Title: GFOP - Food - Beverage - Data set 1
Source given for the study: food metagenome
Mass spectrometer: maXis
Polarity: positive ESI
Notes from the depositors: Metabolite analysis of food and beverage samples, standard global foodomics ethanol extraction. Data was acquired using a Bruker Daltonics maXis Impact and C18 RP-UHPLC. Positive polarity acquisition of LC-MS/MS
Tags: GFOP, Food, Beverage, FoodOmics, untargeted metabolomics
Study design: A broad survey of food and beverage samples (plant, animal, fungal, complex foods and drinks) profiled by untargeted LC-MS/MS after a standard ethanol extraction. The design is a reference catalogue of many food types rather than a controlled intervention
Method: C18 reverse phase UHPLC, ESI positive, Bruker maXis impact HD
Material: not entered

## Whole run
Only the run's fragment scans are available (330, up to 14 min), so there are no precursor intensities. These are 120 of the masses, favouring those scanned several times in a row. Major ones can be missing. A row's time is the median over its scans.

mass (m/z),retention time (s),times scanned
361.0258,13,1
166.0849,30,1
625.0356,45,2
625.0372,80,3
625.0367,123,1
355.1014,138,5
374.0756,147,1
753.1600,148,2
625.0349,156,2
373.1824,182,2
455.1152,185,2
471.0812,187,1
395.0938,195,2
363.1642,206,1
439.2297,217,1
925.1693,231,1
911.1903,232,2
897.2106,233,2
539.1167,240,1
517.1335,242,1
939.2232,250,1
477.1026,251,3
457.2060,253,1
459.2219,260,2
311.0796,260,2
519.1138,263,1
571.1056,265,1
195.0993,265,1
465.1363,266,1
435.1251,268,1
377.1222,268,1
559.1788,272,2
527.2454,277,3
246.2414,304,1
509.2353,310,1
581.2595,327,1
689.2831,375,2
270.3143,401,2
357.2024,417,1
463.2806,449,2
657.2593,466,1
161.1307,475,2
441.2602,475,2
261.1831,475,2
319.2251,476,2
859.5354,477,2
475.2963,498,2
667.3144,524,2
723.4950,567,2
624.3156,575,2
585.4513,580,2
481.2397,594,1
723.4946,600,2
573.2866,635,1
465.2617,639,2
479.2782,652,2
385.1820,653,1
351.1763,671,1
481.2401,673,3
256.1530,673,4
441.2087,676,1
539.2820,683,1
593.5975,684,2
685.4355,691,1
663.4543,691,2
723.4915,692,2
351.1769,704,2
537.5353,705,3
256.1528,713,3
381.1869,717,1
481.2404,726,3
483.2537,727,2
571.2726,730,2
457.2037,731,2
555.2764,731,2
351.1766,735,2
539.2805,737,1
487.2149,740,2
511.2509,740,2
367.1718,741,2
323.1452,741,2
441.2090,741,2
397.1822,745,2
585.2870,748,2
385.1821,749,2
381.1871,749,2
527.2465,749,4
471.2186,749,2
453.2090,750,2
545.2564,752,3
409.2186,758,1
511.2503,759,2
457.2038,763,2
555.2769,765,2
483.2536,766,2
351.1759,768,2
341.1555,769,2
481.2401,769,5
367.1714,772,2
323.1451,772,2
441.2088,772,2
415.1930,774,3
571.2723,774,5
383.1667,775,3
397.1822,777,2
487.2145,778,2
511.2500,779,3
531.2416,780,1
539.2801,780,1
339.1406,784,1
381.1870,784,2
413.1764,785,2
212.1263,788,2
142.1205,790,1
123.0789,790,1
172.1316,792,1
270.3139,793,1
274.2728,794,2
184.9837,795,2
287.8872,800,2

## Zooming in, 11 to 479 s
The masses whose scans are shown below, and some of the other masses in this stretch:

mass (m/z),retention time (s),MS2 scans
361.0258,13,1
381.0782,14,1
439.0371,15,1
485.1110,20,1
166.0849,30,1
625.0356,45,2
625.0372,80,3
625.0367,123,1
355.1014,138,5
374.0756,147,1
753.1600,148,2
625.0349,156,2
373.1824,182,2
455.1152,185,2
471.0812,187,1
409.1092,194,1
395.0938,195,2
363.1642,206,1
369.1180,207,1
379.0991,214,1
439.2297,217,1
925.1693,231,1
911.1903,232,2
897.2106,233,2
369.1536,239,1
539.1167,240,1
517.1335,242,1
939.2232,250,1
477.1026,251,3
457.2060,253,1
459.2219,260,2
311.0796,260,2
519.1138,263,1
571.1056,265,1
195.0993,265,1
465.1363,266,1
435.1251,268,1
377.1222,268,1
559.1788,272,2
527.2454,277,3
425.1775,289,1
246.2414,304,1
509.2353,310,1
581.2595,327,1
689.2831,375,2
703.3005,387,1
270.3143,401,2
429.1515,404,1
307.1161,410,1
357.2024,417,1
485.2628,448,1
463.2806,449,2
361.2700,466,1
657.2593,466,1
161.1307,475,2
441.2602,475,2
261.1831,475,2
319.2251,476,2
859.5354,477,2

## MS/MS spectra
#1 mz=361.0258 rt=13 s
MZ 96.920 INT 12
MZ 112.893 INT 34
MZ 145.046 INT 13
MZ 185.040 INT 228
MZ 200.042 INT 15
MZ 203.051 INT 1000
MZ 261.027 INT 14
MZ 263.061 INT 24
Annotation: Reads as inorganic or metal-containing ion. This scan alone may not settle the call.

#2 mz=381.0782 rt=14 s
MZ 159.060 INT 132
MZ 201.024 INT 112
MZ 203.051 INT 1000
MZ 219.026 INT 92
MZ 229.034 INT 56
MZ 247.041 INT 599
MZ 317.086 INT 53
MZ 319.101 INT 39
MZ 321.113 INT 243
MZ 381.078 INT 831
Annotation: Composition C15H18NaO10+; not identified further. This scan alone may not settle the call.

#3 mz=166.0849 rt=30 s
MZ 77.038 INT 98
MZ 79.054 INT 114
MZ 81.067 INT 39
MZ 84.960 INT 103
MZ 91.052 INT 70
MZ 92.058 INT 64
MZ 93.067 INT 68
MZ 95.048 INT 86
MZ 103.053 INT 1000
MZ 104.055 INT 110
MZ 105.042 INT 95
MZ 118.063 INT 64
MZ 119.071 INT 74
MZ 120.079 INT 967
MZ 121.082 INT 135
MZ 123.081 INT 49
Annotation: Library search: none. Formula: undetermined. Losses from the precursor: CH2O2 to 120.079. Small ions: 79.054 C6H7+, 77.038 C6H5+.

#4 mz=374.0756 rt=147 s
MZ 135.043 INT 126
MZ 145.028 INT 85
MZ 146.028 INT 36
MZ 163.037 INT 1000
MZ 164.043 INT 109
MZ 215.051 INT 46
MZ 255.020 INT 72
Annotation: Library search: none. Candidate ion formulas, none certain: C13H17N3O8P+ 0.35.

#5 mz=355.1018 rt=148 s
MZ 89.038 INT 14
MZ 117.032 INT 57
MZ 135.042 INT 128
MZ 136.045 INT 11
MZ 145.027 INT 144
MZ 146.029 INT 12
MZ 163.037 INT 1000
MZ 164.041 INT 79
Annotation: Best ion formula, uncertain: C16H19O9+. This ion alone may not settle the call.

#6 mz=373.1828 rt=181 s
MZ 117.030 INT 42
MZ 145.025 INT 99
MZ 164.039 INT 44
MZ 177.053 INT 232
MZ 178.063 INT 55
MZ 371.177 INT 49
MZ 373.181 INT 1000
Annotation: Best ion formula, uncertain: C16H30NaO8+. This ion alone may not settle the call.
Fragment ions:
- 178.063 C10H10O3+•

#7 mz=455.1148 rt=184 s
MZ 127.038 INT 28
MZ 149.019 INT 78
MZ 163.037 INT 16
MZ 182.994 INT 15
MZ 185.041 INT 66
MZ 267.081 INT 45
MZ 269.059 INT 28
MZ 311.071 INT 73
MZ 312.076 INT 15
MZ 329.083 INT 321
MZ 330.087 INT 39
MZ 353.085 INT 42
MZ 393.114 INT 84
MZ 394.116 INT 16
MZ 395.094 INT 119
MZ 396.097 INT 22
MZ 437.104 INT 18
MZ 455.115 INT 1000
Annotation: Licoagroside B, C18H24O12, [M+Na]+, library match (level 2). SMILES Cc1occc(=O)c1OC1OC(COC(=O)CC(C)(O)CC(=O)O)C(O)C(O)C1O Regioisomers cannot be ruled out by MS2. (Lipids and lipid-like molecules > Saccharolipids).
Fragment ions:
- 185.041 C6H10NaO5+
- 329.083 C12H18NaO9+
- 393.114 C17H22NaO9+
- 395.094 C16H20NaO10+
- 455.115 C18H24NaO12+ precursor

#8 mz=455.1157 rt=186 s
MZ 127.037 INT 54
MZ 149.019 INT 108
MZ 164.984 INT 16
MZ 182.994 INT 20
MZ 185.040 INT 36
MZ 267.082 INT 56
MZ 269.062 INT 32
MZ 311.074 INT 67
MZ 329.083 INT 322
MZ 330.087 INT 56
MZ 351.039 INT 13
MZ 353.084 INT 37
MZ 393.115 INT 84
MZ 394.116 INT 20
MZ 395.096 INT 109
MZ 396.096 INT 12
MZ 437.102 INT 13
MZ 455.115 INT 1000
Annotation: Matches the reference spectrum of Licoagroside B. Formula C18H24O12, ion [M+Na]+, structure Cc1occc(=O)c1OC1OC(COC(=O)CC(C)(O)CC(=O)O)C(O)C(O)C1O. No standard was run, so an isomer is possible. Compound class: Lipids and lipid-like molecules > Saccharolipids.
Fragment ions:
- 127.037 C4H8NaO3+
- 269.062 C10H14NaO7+
- 311.074 C12H16NaO8+
- 329.083 C12H18NaO9+
- 353.084 C14H18NaO9+
- 393.115 C17H22NaO9+
- 395.096 C16H20NaO10+
- 455.115 C18H24NaO12+ precursor

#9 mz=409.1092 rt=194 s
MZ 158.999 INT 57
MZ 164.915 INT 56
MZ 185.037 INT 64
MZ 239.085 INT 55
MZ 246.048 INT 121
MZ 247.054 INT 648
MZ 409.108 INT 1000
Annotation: Composition C17H22NaO10+; not identified further. This scan alone may not settle the call.

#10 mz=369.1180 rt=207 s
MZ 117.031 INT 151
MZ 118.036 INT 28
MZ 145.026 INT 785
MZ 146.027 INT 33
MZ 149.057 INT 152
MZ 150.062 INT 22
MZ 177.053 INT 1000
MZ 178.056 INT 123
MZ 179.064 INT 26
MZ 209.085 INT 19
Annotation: Best ion formula, uncertain: C17H21O9+. This scan alone may not settle the call. Some main peaks are unassigned, so the spectrum may be mixed.

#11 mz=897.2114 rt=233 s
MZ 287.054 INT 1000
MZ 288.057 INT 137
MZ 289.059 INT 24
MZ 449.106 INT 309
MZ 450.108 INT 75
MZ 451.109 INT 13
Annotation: Composition C42H41O22+; not identified further. Likely class: Flavonoids.
Fragment ions:
- 287.054 C15H11O6+
- 449.106 C21H21O11+

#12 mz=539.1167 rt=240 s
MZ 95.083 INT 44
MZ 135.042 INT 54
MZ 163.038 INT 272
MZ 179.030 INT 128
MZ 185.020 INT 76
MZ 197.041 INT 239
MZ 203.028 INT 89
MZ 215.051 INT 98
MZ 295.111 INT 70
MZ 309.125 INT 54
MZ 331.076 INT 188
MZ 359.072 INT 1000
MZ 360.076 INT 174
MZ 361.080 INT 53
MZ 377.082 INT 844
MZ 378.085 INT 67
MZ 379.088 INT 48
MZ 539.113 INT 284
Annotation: [M+Na]+ of C25H24O12; probably Isochlorogenic acid A, O=C(C=Cc1ccc(O)c(O)c1)OC1CC(O)(C(=O)O)CC(OC(=O)C=Cc2ccc(O)c(O)c2)C1O or a near isomer. Likely class: Organooxygen compounds. This scan alone may not settle the call.
Candidates for C25H24O12 [M+Na]+, with the chance of each:
- Isochlorogenic acid A, O=C(C=Cc1ccc(O)c(O)c1)OC1CC(O)(C(=O)O)CC(OC(=O)C=Cc2ccc(O)c(O)c2)C1O 0.30
- 3,4-di-O-caffeoylquinic acid, O=C(C=Cc1ccc(O)c(O)c1)OC1CC(O)(C(=O)O)CC(O)C1OC(=O)C=Cc1ccc(O)c(O)c1 0.08
- Cynarin, O=C(C=Cc1ccc(O)c(O)c1)OC1CC(OC(=O)C=Cc2ccc(O)c(O)c2)(C(=O)O)CC(O)C1O 0.06
- 1,4-Dicaffeoylquinic acid, O=C(C=Cc1ccc(O)c(O)c1)OC1C(O)CC(OC(=O)C=Cc2ccc(O)c(O)c2)(C(=O)O)CC1O 0.03
- none of these 0.53
Fragment ions:
- 135.042 C6H8NaO2+
- 163.038 C9H7O3+
- 197.041 C7H10NaO5+
- 359.072 C16H16NaO8+
- 539.113 C25H24NaO12+ precursor

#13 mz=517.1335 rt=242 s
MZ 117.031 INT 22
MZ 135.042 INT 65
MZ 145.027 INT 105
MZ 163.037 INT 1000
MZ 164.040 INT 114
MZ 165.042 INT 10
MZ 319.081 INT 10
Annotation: Appears at about the same time as scan 12, and together they fit one molecule, C25H24O12, as [M+Na]+ there and [M+H]+ here. That would make the ion C25H25O12+.

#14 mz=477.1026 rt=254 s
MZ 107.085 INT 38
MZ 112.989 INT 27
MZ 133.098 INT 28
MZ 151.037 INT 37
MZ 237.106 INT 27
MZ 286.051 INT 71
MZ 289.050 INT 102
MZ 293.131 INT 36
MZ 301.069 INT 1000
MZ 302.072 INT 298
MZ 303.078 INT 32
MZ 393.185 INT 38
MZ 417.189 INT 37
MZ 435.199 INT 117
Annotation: Tentatively Diosmetin 7-glucuronide, COc1ccc(-c2cc(=O)c3c(O)cc(OC4OC(C(=O)O)C(O)C(O)C4O)cc3o2)cc1O or a related isomer (C22H20O12, [M+H]+). Likely class: Flavonoids. This scan alone may not settle the call.
Fragment ions:
- 301.069 C16H13O6+

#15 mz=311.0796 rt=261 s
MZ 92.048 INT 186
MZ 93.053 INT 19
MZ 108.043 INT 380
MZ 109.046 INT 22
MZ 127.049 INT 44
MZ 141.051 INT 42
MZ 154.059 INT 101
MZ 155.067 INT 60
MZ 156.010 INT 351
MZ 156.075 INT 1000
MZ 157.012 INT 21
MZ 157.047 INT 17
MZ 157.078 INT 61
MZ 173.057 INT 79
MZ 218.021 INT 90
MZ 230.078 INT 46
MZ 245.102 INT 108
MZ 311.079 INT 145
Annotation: Putatively Sulfadoxine (C12H14N4O4S, [M+H]+): COc1ncnc(NS(=O)(=O)c2ccc(N)cc2)c1OC Alternative with the same formula: Sulfadimethoxine (COc1cc(NS(=O)(=O)c2ccc(N)cc2)nc(OC)n1). Class: Benzene and substituted derivatives.
Fragment ions:
- 108.043 C4H4N4+•
- 156.010 C4H4N4OS+•
- 173.057 C6H9N2O4+
- 311.079 C12H15N4O4S+ precursor

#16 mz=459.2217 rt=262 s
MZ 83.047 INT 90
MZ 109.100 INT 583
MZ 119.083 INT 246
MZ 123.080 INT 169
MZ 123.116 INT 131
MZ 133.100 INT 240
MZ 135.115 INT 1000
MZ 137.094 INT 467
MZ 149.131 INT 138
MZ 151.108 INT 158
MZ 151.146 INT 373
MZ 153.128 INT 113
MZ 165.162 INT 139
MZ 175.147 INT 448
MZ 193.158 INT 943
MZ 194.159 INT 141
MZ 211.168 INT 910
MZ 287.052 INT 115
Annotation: Likely formula C22H34O10 ([M+H]+, ion C22H35O10+). This scan alone may not settle the call.
Candidates for C22H34O10 [M+H]+, with the chance of each:
- CC1=CC(=O)CC(C)(C)C1CCC(C)OC1OC(COC(=O)CC(=O)O)C(O)C(O)C1O 0.38
- none of these 0.62
Fragment ions:
- 109.100 C8H13+
- 123.116 C9H15+
- 153.128 C10H17O+
- 175.147 C13H19+
- 193.158 C13H21O+
- 211.168 C13H23O2+

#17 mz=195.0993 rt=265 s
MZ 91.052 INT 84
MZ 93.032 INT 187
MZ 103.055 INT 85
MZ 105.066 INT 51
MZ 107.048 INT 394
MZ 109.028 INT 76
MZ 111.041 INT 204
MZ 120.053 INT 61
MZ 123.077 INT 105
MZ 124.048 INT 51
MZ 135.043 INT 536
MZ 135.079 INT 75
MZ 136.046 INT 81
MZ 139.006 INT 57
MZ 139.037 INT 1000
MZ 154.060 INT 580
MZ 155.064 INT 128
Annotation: Best ion formula, uncertain: C9H16NaO3+. Possibly formed in the source.
Fragment ions:
- 103.055 C8H7+
- 107.048 C5H8NaO+
- 111.041 C4H8NaO2+
- 135.043 C6H8NaO2+
- 135.079 C7H12NaO+
- 139.037 C5H8NaO3+

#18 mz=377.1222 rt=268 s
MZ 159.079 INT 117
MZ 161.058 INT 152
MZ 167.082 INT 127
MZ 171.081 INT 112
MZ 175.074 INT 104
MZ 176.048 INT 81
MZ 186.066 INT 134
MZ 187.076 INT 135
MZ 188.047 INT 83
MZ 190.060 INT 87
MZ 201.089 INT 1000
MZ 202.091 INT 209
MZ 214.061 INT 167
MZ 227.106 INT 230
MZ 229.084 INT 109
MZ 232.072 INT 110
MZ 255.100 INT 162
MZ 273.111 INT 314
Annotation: Best ion formula, uncertain: C19H21O8+. This scan alone may not settle the call.

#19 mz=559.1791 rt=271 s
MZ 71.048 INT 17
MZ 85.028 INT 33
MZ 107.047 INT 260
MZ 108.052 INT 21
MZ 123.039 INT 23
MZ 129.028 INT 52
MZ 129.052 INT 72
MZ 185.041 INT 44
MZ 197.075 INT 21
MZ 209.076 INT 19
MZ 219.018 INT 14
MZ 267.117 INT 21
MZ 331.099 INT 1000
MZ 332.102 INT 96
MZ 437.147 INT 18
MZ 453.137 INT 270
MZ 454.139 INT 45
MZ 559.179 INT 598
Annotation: Likely formula C26H32O12 ([M+Na]+, ion C26H32NaO12+). Likely class: Organooxygen compounds.
Fragment ions:
- 107.047 C5H8NaO+
- 129.052 C4H10NaO3+
- 185.041 C6H10NaO5+
- 331.099 C12H20NaO9+
- 559.179 C26H32NaO12+ precursor

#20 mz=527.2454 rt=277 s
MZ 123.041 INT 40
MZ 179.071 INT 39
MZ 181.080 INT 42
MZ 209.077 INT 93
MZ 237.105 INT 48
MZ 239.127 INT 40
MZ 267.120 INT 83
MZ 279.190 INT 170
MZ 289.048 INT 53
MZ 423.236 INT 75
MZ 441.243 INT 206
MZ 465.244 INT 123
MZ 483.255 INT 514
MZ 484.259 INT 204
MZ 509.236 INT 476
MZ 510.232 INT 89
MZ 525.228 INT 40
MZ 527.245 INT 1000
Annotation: Composition C24H40NaO11+; not identified further.
Fragment ions:
- 239.127 C13H19O4+
- 441.243 C21H38NaO8+
- 465.244 C23H38NaO8+
- 483.255 C23H40NaO9+
- 509.236 C24H38NaO10+
- 527.245 C24H40NaO11+ precursor

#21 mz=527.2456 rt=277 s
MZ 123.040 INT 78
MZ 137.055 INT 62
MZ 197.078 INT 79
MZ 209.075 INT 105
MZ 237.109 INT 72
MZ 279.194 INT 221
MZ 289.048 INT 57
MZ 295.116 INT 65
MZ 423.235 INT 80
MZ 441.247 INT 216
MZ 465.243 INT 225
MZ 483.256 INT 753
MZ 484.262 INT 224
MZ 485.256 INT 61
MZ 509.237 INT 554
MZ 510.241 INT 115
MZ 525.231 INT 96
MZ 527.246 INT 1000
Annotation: Composition C24H40NaO11+; not identified further.
Fragment ions:
- 465.243 C23H38NaO8+
- 483.256 C23H40NaO9+
- 509.237 C24H38NaO10+
- 527.246 C24H40NaO11+ precursor

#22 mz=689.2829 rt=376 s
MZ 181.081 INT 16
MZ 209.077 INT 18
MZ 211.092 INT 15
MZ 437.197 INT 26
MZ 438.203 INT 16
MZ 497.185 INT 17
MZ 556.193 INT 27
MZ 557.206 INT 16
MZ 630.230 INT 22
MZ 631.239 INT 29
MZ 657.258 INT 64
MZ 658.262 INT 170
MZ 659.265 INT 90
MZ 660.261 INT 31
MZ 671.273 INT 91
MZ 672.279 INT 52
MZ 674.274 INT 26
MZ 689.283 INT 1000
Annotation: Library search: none. Candidate ion formulas, none certain: C39H42N2NaO8+ 0.31. Losses from the precursor: H2O to 671.273, CH4O to 657.258.

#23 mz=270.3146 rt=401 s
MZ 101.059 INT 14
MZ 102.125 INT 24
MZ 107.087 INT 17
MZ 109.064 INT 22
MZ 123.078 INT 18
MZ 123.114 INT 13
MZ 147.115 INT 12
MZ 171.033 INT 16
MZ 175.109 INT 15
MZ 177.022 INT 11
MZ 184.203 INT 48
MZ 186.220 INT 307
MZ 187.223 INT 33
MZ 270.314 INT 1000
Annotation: Best ion formula, uncertain: C18H40N+. This scan alone may not settle the call.

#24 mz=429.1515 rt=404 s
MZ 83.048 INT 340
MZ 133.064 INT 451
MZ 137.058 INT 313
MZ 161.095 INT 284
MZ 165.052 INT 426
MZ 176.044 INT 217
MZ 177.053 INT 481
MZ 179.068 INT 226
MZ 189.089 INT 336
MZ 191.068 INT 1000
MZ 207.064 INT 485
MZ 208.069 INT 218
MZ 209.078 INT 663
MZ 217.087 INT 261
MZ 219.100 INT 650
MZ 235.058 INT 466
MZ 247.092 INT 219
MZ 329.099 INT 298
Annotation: Tentatively CC=C(C)C(=O)OC(c1cc(OC)c2c(c1)OCO2)C(C)OC(=O)C1(C)OC1C or a related isomer (C21H26O8, [M+Na]+). Likely class: Benzodioxoles.
Candidates for C21H26O8 [M+Na]+, with the chance of each:
- CC=C(C)C(=O)OC(c1cc(OC)c2c(c1)OCO2)C(C)OC(=O)C1(C)OC1C 0.19
- COc1cc(C(OC(=O)C=C(C)C)C(C)OC(=O)C2(C)OC2C)cc2c1OCO2 0.14
- none of these 0.67
Fragment ions:
- 83.048 C3H8NaO+
- 137.058 C6H10NaO2+
- 161.095 C11H13O+
- 165.052 C7H10NaO3+
- 176.044 C8H9NaO3+•
- 177.053 C8H10NaO3+
- 189.089 C10H14NaO2+
- 191.068 C9H12NaO3+
- 207.064 C11H11O4+
- 217.087 C13H13O3+
- 219.100 C11H16NaO3+
- 235.058 C10H12NaO5+
- 329.099 C16H18NaO6+

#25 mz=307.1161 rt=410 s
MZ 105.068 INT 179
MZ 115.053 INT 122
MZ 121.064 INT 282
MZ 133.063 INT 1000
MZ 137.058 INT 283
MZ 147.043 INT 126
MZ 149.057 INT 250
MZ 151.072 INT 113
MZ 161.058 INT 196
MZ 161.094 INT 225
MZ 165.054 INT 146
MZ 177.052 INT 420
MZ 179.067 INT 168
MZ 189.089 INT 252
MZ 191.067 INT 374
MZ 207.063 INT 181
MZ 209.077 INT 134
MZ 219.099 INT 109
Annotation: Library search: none. Formula: undetermined. Losses from the precursor: C6H10O4 to 161.058. Small ions: 115.053 C9H7+.

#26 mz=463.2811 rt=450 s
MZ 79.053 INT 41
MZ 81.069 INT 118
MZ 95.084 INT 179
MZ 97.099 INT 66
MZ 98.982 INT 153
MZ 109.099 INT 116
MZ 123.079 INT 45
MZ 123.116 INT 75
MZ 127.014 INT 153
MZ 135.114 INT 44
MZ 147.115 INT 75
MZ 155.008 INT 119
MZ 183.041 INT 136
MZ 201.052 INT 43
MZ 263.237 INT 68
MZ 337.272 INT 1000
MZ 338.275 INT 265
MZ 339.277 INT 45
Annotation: Likely formula C23H43O7P ([M+H]+, ion C23H44O7P+). Likely class: Glycerophospholipids. This scan alone may not settle the call.
Candidates for C23H43O7P [M+H]+, with the chance of each:
- CCCCCC=CCC=CCCCCCCCC(=O)OCC(O)COP(=O)(O)OCC 0.40
- none of these 0.60
Fragment ions:
- 123.116 C9H15+
- 183.041 C5H12O5P+
- 201.052 C5H14O6P+
- 263.237 C18H31O+
- 337.272 C21H37O3+

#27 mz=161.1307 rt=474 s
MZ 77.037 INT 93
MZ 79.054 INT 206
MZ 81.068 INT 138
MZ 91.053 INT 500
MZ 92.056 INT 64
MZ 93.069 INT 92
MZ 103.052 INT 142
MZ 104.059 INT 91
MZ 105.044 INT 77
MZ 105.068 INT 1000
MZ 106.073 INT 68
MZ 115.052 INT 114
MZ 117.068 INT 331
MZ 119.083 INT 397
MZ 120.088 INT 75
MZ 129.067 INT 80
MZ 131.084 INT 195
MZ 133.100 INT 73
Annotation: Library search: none. Formula: undetermined. Losses from the precursor: C3H6 to 119.083, C4H8 to 105.068. Small ions: 79.054 C6H7+.

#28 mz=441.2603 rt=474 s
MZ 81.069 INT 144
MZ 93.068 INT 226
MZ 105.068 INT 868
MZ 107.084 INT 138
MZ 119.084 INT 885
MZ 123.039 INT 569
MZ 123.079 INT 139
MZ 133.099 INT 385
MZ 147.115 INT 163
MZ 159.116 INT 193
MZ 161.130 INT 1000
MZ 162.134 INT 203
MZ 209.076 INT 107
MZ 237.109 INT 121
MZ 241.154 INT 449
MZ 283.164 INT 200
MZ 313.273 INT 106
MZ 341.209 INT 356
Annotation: Likely formula C25H38O5 ([M+Na]+, ion C25H38NaO5+). Likely class: Prenol lipids.
Candidates for C25H38O5 [M+Na]+, with the chance of each:
- CC=C(C)C(=O)OC1C=C(C)CCC=C(C)CC(OC(=O)C(C)=CC)C1C(C)(C)O 0.16
- C=C(C)C1CC2(C)C(C)CC(OC(=O)C(C)=CC)CC2C(OC(=O)C(C)=CC)C1O 0.08
- none of these 0.76
Fragment ions:
- 81.069 C6H9+
- 107.084 C8H11+
- 159.116 C12H15+

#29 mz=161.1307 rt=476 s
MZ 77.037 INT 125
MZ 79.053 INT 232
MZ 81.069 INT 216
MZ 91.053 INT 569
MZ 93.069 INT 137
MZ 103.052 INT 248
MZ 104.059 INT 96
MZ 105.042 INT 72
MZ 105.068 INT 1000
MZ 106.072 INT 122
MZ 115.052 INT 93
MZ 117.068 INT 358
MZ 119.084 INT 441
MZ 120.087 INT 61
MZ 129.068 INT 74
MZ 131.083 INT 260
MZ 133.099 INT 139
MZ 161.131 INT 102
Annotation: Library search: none. Formula: undetermined. Losses from the precursor: C2H4 to 133.099, C3H6 to 119.084, C4H8 to 105.068, C5H8 to 93.069.

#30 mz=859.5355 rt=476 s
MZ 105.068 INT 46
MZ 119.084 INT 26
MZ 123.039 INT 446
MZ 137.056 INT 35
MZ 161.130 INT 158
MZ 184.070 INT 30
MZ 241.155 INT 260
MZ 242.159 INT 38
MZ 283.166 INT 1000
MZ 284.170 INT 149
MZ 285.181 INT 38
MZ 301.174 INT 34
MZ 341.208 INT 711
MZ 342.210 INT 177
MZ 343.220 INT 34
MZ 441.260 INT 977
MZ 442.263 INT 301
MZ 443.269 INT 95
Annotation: Elutes with scan 28, and the two masses fit one molecule, C25H38O5, as [M+Na]+ there and [2M+Na]+ here. That would make the ion C50H76NaO10+.
Fragment ions:
- 241.155 C15H22NaO+
- 283.166 C17H24NaO2+
- 341.208 C20H30NaO3+

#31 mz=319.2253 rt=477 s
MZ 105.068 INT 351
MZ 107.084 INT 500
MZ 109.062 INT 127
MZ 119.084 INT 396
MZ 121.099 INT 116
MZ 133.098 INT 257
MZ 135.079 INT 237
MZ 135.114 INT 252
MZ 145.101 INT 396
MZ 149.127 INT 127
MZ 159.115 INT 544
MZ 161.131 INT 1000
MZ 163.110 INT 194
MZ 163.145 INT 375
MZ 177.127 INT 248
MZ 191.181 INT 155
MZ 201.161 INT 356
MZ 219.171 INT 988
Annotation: Best ion formula, uncertain: C20H31O3+. This scan alone may not settle the call. Some main peaks are unassigned, so the spectrum may be mixed.

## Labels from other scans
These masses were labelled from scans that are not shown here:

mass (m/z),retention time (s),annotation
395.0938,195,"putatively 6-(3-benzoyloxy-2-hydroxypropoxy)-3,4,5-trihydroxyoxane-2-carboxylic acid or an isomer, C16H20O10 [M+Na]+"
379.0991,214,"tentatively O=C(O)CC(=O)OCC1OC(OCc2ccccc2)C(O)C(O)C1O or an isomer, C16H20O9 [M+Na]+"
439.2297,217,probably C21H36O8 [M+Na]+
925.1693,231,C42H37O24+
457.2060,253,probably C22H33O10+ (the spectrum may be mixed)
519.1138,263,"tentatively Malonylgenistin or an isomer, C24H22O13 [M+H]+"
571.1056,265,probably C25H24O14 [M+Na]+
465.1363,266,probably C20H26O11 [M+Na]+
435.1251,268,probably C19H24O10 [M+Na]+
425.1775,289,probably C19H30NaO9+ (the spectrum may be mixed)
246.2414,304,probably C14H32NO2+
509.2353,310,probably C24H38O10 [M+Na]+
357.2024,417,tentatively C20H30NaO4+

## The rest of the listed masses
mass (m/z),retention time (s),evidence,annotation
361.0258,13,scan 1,probably an inorganic or metal-containing ion
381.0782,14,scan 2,probably C15H18NaO10+
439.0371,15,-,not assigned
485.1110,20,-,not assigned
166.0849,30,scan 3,not assigned
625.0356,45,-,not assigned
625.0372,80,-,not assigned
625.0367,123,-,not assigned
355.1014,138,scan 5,tentatively C16H19O9+
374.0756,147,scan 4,not assigned
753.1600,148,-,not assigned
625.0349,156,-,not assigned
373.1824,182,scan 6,tentatively C16H30NaO8+
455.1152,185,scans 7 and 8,"putatively Licoagroside B or an isomer, C18H24O12 [M+Na]+"
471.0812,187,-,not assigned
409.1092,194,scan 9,probably C17H22NaO10+
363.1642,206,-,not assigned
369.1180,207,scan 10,tentatively C17H21O9+ (the spectrum may be mixed)
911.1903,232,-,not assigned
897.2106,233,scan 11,C42H41O22+
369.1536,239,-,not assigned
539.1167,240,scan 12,"likely Isochlorogenic acid A or an isomer, C25H24O12 [M+Na]+"
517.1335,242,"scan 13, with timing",probably [M+H]+ of the molecule that gives 539.1167 (likely Isochlorogenic acid A or an isomer)
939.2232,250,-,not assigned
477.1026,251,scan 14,"tentatively Diosmetin 7-glucuronide or an isomer, C22H20O12 [M+H]+"
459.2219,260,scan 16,probably C22H34O10 [M+H]+
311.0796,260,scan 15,"putatively Sulfadoxine or an isomer, C12H14N4O4S [M+H]+, often an added standard"
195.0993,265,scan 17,tentatively C9H16NaO3+
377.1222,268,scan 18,tentatively C19H21O8+
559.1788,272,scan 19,probably C26H32O12 [M+Na]+
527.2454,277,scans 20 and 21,C24H40NaO11+
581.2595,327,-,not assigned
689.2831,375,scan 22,not assigned
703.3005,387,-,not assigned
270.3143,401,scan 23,tentatively C18H40N+
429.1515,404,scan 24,"tentatively CC=C(C)C(=O)OC(c1cc(OC)c2c(c1)OCO2)C(C)OC(=O)C1(C)OC1C or an isomer, C21H26O8 [M+Na]+"
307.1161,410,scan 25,not assigned
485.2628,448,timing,probably [M+Na]+ of the molecule that gives 463.2806 (C23H43O7P)
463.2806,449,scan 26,probably C23H43O7P [M+H]+
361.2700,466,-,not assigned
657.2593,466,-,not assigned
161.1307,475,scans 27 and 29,not assigned
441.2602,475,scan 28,probably C25H38O5 [M+Na]+
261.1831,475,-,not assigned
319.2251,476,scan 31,tentatively C20H31O3+ (the spectrum may be mixed)
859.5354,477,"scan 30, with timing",probably [2M+Na]+ of the molecule that gives 441.2602 (C25H38O5)

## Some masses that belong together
- At 240 s, 2 masses probably come from one molecule, likely Isochlorogenic acid A or an isomer (C25H24O12): 539.1167 [M+Na]+ and 517.1335 [M+H]+.
- At 449 s, 2 masses probably come from one molecule, C23H43O7P: 463.2806 [M+H]+ and 485.2628 [M+Na]+.
- At 475 s, 2 masses probably come from one molecule, C25H38O5: 441.2602 [M+Na]+ and 859.5354 [2M+Na]+.